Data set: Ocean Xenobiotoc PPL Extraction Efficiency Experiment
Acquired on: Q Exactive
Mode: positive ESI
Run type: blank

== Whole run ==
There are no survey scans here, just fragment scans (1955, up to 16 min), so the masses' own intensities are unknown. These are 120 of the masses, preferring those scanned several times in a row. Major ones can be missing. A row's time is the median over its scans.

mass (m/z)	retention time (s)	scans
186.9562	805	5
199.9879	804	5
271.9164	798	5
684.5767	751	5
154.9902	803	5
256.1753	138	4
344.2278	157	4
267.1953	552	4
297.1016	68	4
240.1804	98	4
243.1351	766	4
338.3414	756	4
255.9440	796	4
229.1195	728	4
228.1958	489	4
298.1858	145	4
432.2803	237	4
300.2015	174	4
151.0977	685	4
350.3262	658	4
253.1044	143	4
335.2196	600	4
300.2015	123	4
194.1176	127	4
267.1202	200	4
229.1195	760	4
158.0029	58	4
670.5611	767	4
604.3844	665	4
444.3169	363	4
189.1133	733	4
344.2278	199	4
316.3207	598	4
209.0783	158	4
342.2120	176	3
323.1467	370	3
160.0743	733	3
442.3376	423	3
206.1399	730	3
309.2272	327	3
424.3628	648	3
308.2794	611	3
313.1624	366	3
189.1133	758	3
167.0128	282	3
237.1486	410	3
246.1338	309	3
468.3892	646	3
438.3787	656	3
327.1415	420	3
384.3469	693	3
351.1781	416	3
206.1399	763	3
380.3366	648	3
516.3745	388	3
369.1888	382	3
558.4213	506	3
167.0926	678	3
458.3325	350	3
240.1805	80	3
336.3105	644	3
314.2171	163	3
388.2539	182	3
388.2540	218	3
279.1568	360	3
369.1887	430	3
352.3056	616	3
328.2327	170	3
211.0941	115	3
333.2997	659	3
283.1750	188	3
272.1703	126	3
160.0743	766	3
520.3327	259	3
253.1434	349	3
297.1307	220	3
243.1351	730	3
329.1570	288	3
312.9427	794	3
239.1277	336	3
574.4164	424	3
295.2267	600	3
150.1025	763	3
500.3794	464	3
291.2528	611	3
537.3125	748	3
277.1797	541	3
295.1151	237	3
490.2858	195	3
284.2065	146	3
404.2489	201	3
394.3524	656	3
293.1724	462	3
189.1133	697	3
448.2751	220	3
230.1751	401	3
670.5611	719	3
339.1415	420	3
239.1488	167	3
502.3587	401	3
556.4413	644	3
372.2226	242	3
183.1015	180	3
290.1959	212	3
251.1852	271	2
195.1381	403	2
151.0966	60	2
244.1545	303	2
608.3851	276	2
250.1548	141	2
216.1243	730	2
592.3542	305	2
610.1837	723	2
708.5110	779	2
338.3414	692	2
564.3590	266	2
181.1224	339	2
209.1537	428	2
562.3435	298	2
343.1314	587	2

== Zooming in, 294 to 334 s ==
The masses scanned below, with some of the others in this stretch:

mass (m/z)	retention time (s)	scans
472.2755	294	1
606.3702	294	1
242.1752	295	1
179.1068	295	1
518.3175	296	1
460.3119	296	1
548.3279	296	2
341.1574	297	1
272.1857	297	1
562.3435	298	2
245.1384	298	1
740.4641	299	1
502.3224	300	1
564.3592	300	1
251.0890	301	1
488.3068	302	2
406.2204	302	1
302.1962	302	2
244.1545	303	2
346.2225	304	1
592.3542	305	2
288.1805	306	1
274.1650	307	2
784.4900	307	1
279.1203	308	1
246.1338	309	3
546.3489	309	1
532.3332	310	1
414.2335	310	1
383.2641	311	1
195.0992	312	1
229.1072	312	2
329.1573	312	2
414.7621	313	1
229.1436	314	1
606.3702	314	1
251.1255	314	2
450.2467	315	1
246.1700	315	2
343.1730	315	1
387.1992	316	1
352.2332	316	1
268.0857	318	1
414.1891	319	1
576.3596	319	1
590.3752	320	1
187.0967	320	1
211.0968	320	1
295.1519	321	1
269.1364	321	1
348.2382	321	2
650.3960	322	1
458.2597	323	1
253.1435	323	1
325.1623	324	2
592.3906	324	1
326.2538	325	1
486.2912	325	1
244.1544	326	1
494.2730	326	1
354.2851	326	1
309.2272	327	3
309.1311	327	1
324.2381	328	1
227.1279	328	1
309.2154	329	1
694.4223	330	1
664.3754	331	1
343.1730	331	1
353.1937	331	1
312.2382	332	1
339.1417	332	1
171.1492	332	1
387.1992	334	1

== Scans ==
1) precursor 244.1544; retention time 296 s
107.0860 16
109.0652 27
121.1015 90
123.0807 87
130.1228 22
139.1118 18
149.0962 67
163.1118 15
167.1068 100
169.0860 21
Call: Ion formula C12H22NO4+; adduct and structure open. Estimated probability 1.00.

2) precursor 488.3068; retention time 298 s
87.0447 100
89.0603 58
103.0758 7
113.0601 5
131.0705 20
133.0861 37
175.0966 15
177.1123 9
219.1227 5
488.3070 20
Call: C21H46NO11+; most likely C21H42O11 as [M+NH4]+. No structure assigned. Estimated probability 0.97.
Ranked candidates: OCCOCCOCCOCCOCCOCCOCCOCCOCCOCC1CO1 as [M+NH4]+: 0.12 | COCCOCCOCCOCCOCCOCCOCCOCCOCCC(=O)OC as [M+NH4]+: 0.09 | NCOCCOCCOCCOCCOCCOCCOCCOCCOCCOCCO as [M+H]+: 0.05 | none of these: 0.74

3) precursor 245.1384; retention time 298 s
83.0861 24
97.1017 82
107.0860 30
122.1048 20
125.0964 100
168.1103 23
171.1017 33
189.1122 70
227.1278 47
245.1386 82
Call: Ion formula C12H21O5+; adduct and structure open. Estimated probability 0.99.

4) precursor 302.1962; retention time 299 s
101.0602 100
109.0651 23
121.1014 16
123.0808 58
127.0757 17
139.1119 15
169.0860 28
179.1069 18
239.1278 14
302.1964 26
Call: C15H28NO5+; most likely C15H24O5 as [M+NH4]+. No structure assigned. Estimated probability 0.95.

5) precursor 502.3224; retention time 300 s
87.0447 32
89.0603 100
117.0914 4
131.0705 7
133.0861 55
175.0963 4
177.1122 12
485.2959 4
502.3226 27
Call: Ion formula C22H48NO11+; adduct and structure open. Estimated probability 1.00.
Ranked candidates: NCCOCCOCCOCCOCCOCCOCCOCCOCCOCCOCCO as [M+H]+: 0.14 | C=COCCOCCOCCOCCOCCOCCOCCOCCOCCOCCO as [M+NH4]+: 0.14 | 1,4,7,10,13,16,19,22,25,28,31-undecaoxacyclotritriacontane, C1COCCOCCOCCOCCOCCOCCOCCOCCOCCOCCO1 as [M+NH4]+: 0.06 | CC(C)(C)OC(=O)COCCOCCOCCOCCOCCOCCOCCOCCO as [M+NH4]+: 0.03 | none of these: 0.63

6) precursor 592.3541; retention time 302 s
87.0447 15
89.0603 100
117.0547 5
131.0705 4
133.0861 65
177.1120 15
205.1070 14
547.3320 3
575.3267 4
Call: C25H54NO14+; most likely C25H50O14 as [M+NH4]+. No structure assigned. Estimated probability 0.85. Class: Carboxylic acids and derivatives.
Ranked candidates for C25H50O14 [M+NH4]+: O=C(O)CCOCCOCCOCCOCCOCCOCCOCCOCCOCCOCCOCCO: 0.13 | O=COCCOCCOCCOCCOCCOCCOCCOCCOCCOCCOCCOCCO (in silico): 0.12 | COC(=O)COCCOCCOCCOCCOCCOCCOCCOCCOCCOCCOCCO: 0.09 | none of these: 0.66

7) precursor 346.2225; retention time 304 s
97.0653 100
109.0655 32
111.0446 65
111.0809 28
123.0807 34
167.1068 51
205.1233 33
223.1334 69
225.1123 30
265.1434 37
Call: Fragments: 265.1434 C15H21O4+, 167.1068 C10H15O2+, 111.0809 C7H11O+, 111.0446 C6H7O2+, 109.0655 C7H9O+, 97.0653 C6H9O+. C17H32NO6+; most likely C17H28O6 as [M+NH4]+. No structure assigned. Estimated probability 0.82.

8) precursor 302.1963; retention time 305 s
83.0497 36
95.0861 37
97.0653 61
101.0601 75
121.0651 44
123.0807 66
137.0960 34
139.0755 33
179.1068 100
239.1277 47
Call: C15H28NO5+; most likely C15H24O5 as [M+NH4]+. No structure assigned. Estimated probability 0.95.

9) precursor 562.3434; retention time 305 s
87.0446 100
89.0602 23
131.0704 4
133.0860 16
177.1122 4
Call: Assigned ions: 133.0860 C6H13O3+, 131.0704 C6H11O3+, 89.0602 C4H9O2+, 87.0446 C4H7O2+. C24H52NO13+; most likely C24H48O13 as [M+NH4]+. No structure assigned. Estimated probability 1.00. Class: Organooxygen compounds.
Ranked candidates for C24H48O13 [M+NH4]+: CC(=O)OCCOCCOCCOCCOCCOCCOCCOCCOCCOCCOCCO (in silico): 0.22 | none of these: 0.78

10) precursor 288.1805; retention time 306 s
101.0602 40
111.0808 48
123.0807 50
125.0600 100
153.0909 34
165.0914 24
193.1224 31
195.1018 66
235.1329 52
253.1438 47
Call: Ion formula C14H26NO5+; adduct and structure open. Estimated probability 1.00.

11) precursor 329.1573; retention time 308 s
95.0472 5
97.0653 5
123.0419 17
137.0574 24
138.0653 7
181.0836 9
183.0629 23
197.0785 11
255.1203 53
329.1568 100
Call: Fragments: 255.1203 C11H20NaO5+, 197.0785 C8H14NaO4+, 183.0629 C7H12NaO4+, 181.0836 C8H14NaO3+, 137.0574 C6H10NaO2+, 123.0419 C5H8NaO2+. C14H26NaO7+; most likely C14H26O7 as [M+Na]+. No structure assigned. Estimated probability 0.82.

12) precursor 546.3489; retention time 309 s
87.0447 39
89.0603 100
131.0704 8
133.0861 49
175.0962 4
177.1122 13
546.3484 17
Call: C24H52NO12+; most likely C24H48O12 as [M+NH4]+. No structure assigned. Estimated probability 0.88.
Ranked candidates: C=COCCOCCOCCOCCOCCOCCOCCOCCOCCOCCOCCO as [M+NH4]+: 0.32 | C1COCCOCCOCCOCCOCCOCCOCCOCCOCCOCCOCCO1 as [M+NH4]+: 0.07 | NCCOCCOCCOCCOCCOCCOCCOCCOCCOCCOCCOCCO as [M+H]+: 0.05 | C=CCOCC(O)COCCOCCOCCOCCOCCOCCOCCOCCOCCO as [M+NH4]+ (in silico): 0.03 | none of these: 0.53

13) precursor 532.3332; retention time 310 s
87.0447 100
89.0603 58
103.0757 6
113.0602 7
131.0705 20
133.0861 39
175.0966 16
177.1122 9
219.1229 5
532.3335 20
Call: Assigned ions: 89.0603 C4H9O2+, 87.0447 C4H7O2+. C23H50NO12+; most likely C23H46O12 as [M+NH4]+. No structure assigned. Estimated probability 0.97.
Ranked candidates for C23H46O12 [M+NH4]+: CCOC(=O)CCOCCOCCOCCOCCOCCOCCOCCOCCOCCO: 0.13 | OCCOCCOCCOCCOCCOCCOCCOCCOCCOCCOCC1CO1: 0.09 | COCCOCCOCCOCCOCCOCCOCCOCCOCCOCCC(=O)OC: 0.04 | none of these: 0.74

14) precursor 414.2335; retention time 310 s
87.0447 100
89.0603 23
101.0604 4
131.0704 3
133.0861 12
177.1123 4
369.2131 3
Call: Ranked ion formulas (unconfirmed): C17H36NO10+ 0.86. If right, neutral C17H32O10, [M+NH4]+. Low-mass fragments fit 133.0861 C6H13O3+, 89.0603 C4H9O2+, 87.0447 C4H7O2+.

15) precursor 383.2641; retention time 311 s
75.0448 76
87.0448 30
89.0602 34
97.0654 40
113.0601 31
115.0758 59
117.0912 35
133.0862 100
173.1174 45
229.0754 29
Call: C18H39O8+; most likely C18H38O8 as [M+H]+. No structure assigned. Estimated probability 0.90.

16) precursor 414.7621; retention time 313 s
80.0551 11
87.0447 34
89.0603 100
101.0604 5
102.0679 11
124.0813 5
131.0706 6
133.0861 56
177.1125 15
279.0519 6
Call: Low-mass fragments fit 133.0861 C6H13O3+, 131.0706 C6H11O3+, 101.0604 C5H9O2+, 89.0603 C4H9O2+, 87.0447 C4H7O2+.

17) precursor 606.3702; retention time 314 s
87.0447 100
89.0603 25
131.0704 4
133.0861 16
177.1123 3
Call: C26H56NO14+; most likely C26H52O14 as [M+NH4]+. No structure assigned. Estimated probability 1.00.
Ranked candidates for C26H52O14 [M+NH4]+: CC(=O)OCCOCCOCCOCCOCCOCCOCCOCCOCCOCCOCCOCCO (in silico): 0.23 | none of these: 0.77

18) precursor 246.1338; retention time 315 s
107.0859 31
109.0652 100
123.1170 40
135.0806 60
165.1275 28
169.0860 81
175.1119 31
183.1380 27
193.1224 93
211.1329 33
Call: C11H20NO5+; most likely C11H16O5 as [M+NH4]+. No structure assigned. Estimated probability 0.97.

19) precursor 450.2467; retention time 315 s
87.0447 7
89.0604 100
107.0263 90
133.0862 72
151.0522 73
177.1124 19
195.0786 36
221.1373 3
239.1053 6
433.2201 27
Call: Likely OCCOCCOCCOCCOCCOCCOCCOCCOCCCl (C18H37ClO9, [M+NH4]+). Estimated probability 0.77.
Ranked candidates for C18H37ClO9 [M+NH4]+: OCCOCCOCCOCCOCCOCCOCCOCCOCCCl: 0.77 | none of these: 0.23

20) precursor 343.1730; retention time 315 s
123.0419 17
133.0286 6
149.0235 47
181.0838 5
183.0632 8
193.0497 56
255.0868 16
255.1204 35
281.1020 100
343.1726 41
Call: Tentative composition C15H28NaO7+. Another ion of the same compound would help confirm this.

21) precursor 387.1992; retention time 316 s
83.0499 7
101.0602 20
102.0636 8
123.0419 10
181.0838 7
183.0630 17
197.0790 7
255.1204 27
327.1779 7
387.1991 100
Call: Ranked ion formulas (unconfirmed): C17H32NaO8+ 0.08. Low-mass fragments fit 101.0602 C5H9O2+, 83.0499 C5H7O+.

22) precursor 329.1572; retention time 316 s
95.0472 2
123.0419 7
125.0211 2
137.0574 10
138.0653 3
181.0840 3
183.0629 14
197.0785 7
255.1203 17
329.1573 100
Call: Assigned product ions: 255.1203 C11H20NaO5+, 183.0629 C7H12NaO4+. C14H26NaO7+; most likely C14H26O7 as [M+Na]+. No structure assigned. Estimated probability 0.83.

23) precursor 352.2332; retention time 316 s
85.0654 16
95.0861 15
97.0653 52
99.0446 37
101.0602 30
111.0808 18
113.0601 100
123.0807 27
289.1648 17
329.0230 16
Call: C16H34NO7+; most likely C16H30O7 as [M+NH4]+. No structure assigned. Estimated probability 0.82.

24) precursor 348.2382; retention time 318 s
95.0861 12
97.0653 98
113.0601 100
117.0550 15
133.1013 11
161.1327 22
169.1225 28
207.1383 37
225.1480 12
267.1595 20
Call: C17H34NO6+; most likely C17H30O6 as [M+NH4]+. No structure assigned. Estimated probability 0.77.

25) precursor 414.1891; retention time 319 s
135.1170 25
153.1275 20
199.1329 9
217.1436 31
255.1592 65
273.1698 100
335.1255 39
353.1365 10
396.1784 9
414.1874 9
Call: Ranked ion formulas (unconfirmed): C16H33NO9P+ 0.66; C21H29NNaO6+ 0.32. If right, neutral C16H32NO9P, [M+H]+. Losses from the precursor: C2H8NO4P to 273.1698. Low-mass fragments fit 153.1275 C10H17O+, 135.1170 C10H15+.

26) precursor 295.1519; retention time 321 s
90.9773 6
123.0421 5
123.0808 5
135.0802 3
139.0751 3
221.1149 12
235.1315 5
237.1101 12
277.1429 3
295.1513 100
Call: Tentative composition C14H24NaO5+. Estimated probability 0.81.

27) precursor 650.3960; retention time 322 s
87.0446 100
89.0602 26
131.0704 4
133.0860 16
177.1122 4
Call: Likely CC(=O)OCCOCCOCCOCCOCCOCCOCCOCCOCCOCCOCCOCCOCCO (C28H56O15, [M+NH4]+). Estimated probability 0.75. Class: Carboxylic acids and derivatives.
Ranked candidates for C28H56O15 [M+NH4]+: CC(=O)OCCOCCOCCOCCOCCOCCOCCOCCOCCOCCOCCOCCOCCO: 0.75 | none of these: 0.25

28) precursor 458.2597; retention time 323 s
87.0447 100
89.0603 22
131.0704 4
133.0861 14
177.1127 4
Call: Peaks explained: 89.0603 C4H9O2+, 87.0447 C4H7O2+. C19H40NO11+; most likely C19H36O11 as [M+NH4]+. No structure assigned. Estimated probability 0.82.

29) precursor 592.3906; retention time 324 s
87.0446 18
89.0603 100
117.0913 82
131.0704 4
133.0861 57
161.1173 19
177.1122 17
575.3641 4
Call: Fragment formulas: 133.0861 C6H13O3+, 117.0913 C6H13O2+, 89.0603 C4H9O2+. Tentatively CCOCCOCCOCCOCCOCCOCCOCCOCCOCCOCCOCCOCCO (C26H54O13, [M+NH4]+). Estimated probability 0.60.
Ranked candidates for C26H54O13 [M+NH4]+: CCOCCOCCOCCOCCOCCOCCOCCOCCOCCOCCOCCOCCO: 0.60 | none of these: 0.40

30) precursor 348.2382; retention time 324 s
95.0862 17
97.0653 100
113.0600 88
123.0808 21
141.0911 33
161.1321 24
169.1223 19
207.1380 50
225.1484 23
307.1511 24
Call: Assigned ions: 161.1321 C12H17+, 141.0911 C8H13O2+, 113.0600 C6H9O2+, 97.0653 C6H9O+. C17H34NO6+; most likely C17H30O6 as [M+NH4]+. No structure assigned. Estimated probability 0.77.

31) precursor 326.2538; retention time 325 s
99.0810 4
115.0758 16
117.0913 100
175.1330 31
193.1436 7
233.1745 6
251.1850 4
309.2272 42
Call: Peaks explained: 309.2272 C15H33O6+, 233.1745 C12H25O4+, 193.1436 C9H21O4+, 175.1330 C9H19O3+, 117.0913 C6H13O2+, 115.0758 C6H11O2+. Tentatively PPG (5), CC(O)COC(C)COC(C)COC(C)COC(C)CO or a related isomer (C15H32O6, [M+NH4]+). Estimated probability 0.57. Class: Organooxygen compounds.
Ranked candidates for C15H32O6 [M+NH4]+: PPG (5), CC(O)COC(C)COC(C)COC(C)COC(C)CO: 0.33 | OCCCOCCCOCCCOCCCOCCCO: 0.22 | CC(O)COCC(C)OCC(C)OCC(C)OCC(C)O (in silico): 0.06 | CC(O)COC(C)COCC(C)OCC(C)OCC(C)O: 0.04 | CC(O)COCC(C)OC(C)COCC(C)OC(C)CO: 0.03 | none of these: 0.32

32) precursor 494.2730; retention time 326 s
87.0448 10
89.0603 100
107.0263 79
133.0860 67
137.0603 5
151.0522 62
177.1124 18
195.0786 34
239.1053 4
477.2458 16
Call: Peaks explained: 195.0786 C8H16ClO3+, 177.1124 C8H17O4+, 151.0522 C6H12ClO2+, 133.0860 C6H13O3+, 107.0263 C4H8ClO+, 89.0603 C4H9O2+. Tentatively OCCOCCOCCOCCOCCOCCOCCOCCOCCOCCCl (C20H41ClO10, [M+NH4]+). Estimated probability 0.67.
Ranked candidates for C20H41ClO10 [M+NH4]+: OCCOCCOCCOCCOCCOCCOCCOCCOCCOCCCl: 0.67 | none of these: 0.33

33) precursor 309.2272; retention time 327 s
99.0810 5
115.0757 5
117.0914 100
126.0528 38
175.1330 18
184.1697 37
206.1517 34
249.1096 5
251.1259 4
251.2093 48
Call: Appears at about the same time as scan 31, and the two masses fit one molecule, C15H32O6, as [M+NH4]+ there and [M+H]+ here. That would make the ion C15H33O6+.
Ranked candidates for C15H32O6 [M+H]+: OCCCOCCCOCCCOCCCOCCCO: 0.09 | PPG (5), CC(O)COC(C)COC(C)COC(C)COC(C)CO: 0.04 | none of these: 0.87

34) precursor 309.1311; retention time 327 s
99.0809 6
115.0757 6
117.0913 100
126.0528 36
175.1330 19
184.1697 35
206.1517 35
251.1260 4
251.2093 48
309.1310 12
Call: Tentative composition C14H22NaO6+.

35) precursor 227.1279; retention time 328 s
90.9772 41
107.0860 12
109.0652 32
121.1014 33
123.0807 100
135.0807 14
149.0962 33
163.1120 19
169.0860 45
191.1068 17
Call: C12H19O4+; most likely C12H18O4 as [M+H]+. No structure assigned. Estimated probability 0.83.

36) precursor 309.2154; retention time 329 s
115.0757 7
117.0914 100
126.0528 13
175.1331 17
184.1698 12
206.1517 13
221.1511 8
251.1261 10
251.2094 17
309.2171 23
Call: Tentatively carboxymethyl-dimethyl-[3-(octanoylamino)propyl]azanium, CCCCCCCC(=O)NCCC[N+](C)(C)CC(=O)[O-] (C15H30N2O3, [M+Na]+). Estimated probability 0.59.
Ranked candidates for C15H30N2O3 [M+Na]+: carboxymethyl-dimethyl-[3-(octanoylamino)propyl]azanium, CCCCCCCC(=O)NCCC[N+](C)(C)CC(=O)[O-]: 0.59 | none of these: 0.41

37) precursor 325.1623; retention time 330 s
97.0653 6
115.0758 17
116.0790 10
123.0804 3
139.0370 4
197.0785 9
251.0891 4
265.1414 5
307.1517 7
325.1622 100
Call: C15H26NaO6+; most likely C15H26O6 as [M+Na]+. No structure assigned. Estimated probability 0.85.

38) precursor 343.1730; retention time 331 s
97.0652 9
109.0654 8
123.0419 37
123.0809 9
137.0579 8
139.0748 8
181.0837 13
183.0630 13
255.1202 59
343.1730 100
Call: Tentative composition C15H28NaO7+. Estimated probability 0.59.

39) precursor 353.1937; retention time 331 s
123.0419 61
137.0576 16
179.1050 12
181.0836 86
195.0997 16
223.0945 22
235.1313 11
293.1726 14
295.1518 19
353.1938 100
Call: Assigned product ions: 223.0945 C10H16NaO4+, 181.0836 C8H14NaO3+, 123.0419 C5H8NaO2+. C17H30NaO6+; most likely C17H30O6 as [M+Na]+. No structure assigned. Estimated probability 0.85.

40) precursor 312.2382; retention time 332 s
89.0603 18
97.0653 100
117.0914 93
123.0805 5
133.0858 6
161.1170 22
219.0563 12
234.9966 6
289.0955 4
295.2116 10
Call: Fragments: 295.2116 C14H31O6+, 161.1170 C8H17O3+, 133.0858 C6H13O3+, 117.0914 C6H13O2+, 97.0653 C6H9O+, 89.0603 C4H9O2+. Tentative composition C14H34NO6+. Estimated probability 0.70.

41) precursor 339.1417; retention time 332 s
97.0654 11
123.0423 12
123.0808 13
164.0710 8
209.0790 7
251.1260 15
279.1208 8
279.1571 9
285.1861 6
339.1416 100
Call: Fragment formulas: 279.1208 C13H20NaO5+, 251.1260 C12H20NaO4+, 209.0790 C9H14NaO4+, 123.0423 C5H8NaO2+, 97.0654 C6H9O+. Tentative composition C15H24NaO7+. Estimated probability 0.65.

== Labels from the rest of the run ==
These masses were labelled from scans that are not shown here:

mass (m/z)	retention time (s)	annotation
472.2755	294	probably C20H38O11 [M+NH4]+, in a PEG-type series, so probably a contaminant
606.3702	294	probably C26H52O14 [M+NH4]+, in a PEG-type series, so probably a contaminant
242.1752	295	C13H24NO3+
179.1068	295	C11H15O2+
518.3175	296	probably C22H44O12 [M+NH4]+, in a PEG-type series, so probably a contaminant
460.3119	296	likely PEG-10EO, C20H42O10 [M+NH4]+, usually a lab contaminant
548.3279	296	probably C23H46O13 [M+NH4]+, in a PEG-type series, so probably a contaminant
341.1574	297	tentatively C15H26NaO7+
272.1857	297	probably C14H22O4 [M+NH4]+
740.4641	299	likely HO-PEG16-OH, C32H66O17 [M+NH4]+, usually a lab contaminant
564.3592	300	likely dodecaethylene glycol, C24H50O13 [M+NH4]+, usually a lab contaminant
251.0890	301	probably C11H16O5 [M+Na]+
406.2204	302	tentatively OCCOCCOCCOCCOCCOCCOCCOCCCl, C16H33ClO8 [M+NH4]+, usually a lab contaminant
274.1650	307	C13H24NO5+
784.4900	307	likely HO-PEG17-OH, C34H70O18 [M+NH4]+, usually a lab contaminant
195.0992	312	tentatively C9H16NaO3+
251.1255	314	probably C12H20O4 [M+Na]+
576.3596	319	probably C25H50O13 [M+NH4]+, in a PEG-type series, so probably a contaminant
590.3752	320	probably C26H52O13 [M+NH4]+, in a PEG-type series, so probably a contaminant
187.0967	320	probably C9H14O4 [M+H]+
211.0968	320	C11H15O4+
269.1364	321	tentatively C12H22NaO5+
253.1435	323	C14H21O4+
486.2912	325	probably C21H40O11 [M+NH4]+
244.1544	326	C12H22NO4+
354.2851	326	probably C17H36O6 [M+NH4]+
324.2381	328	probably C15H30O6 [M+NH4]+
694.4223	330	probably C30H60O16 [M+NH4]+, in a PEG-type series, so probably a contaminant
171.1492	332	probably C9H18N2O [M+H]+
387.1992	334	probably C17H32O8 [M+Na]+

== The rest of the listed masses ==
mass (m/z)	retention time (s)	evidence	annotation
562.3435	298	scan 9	probably C24H48O13 [M+NH4]+, in a PEG-type series, so probably a contaminant
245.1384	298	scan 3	C12H21O5+
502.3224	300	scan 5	C22H48NO11+, in a PEG-type series, so probably a contaminant
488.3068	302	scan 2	probably C21H42O11 [M+NH4]+, in a PEG-type series, so probably a contaminant
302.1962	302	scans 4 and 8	probably C15H24O5 [M+NH4]+
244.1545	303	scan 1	C12H22NO4+
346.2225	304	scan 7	probably C17H28O6 [M+NH4]+
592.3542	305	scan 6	probably C25H50O14 [M+NH4]+, in a PEG-type series, so probably a contaminant
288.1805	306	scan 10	C14H26NO5+
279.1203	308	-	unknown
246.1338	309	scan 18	probably C11H16O5 [M+NH4]+
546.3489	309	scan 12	probably C24H48O12 [M+NH4]+, in a PEG-type series, so probably a contaminant
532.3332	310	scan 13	probably C23H46O12 [M+NH4]+, in a PEG-type series, so probably a contaminant
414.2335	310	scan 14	unknown
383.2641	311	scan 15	probably C18H38O8 [M+H]+
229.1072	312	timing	probably [M+H]+ of the molecule that gives 246.1338 (C11H16O5)
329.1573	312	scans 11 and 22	probably C14H26O7 [M+Na]+
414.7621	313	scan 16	unknown
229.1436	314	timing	probably [M+H]+ of the molecule that gives 251.1255 (C12H20O4)
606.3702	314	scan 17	probably C26H52O14 [M+NH4]+, in a PEG-type series, so probably a contaminant
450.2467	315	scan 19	likely OCCOCCOCCOCCOCCOCCOCCOCCOCCCl, C18H37ClO9 [M+NH4]+, usually a lab contaminant
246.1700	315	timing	probably [M+NH4]+ of the molecule that gives 251.1255 (C12H20O4)
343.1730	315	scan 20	tentatively C15H28NaO7+
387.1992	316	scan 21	unknown
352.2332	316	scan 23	probably C16H30O7 [M+NH4]+
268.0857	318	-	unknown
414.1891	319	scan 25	unknown
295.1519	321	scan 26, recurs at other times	tentatively C14H24NaO5+ (perhaps background, or a peak's tail)
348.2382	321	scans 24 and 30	probably C17H30O6 [M+NH4]+
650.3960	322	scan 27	likely CC(=O)OCCOCCOCCOCCOCCOCCOCCOCCOCCOCCOCCOCCOCCO, C28H56O15 [M+NH4]+, usually a lab contaminant
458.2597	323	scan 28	probably C19H36O11 [M+NH4]+
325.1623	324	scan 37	probably C15H26O6 [M+Na]+
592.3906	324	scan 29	tentatively CCOCCOCCOCCOCCOCCOCCOCCOCCOCCOCCOCCOCCO, C26H54O13 [M+NH4]+, usually a lab contaminant
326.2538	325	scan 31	tentatively PPG (5) or an isomer, C15H32O6 [M+NH4]+, usually a lab contaminant
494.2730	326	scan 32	tentatively OCCOCCOCCOCCOCCOCCOCCOCCOCCOCCCl, C20H41ClO10 [M+NH4]+, usually a lab contaminant
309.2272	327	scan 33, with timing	probably [M+H]+ of the molecule that gives 326.2538 (tentatively PPG (5) or an isomer), usually a lab contaminant
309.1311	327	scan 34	tentatively C14H22NaO6+
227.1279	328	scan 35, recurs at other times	probably C12H18O4 [M+H]+ (perhaps background, or a peak's tail)
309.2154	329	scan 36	tentatively carboxymethyl-dimethyl-[3-(octanoylamino)propyl]azanium, C15H30N2O3 [M+Na]+, usually a lab contaminant
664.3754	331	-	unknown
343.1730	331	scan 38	tentatively C15H28NaO7+
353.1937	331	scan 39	probably C17H30O6 [M+Na]+
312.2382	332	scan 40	tentatively C14H34NO6+
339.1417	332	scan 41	tentatively C15H24NaO7+

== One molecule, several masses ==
- At 309 s, 2 masses probably come from one molecule, C11H16O5: 246.1338 [M+NH4]+ and 229.1072 [M+H]+.
- At 314 s, 3 masses probably come from one molecule, C12H20O4: 251.1255 [M+Na]+, 229.1436 [M+H]+ and 246.1700 [M+NH4]+.
- At 325 s, 2 masses probably come from one molecule, tentatively PPG (5) or an isomer (C15H32O6), usually a lab contaminant: 326.2538 [M+NH4]+ and 309.2272 [M+H]+.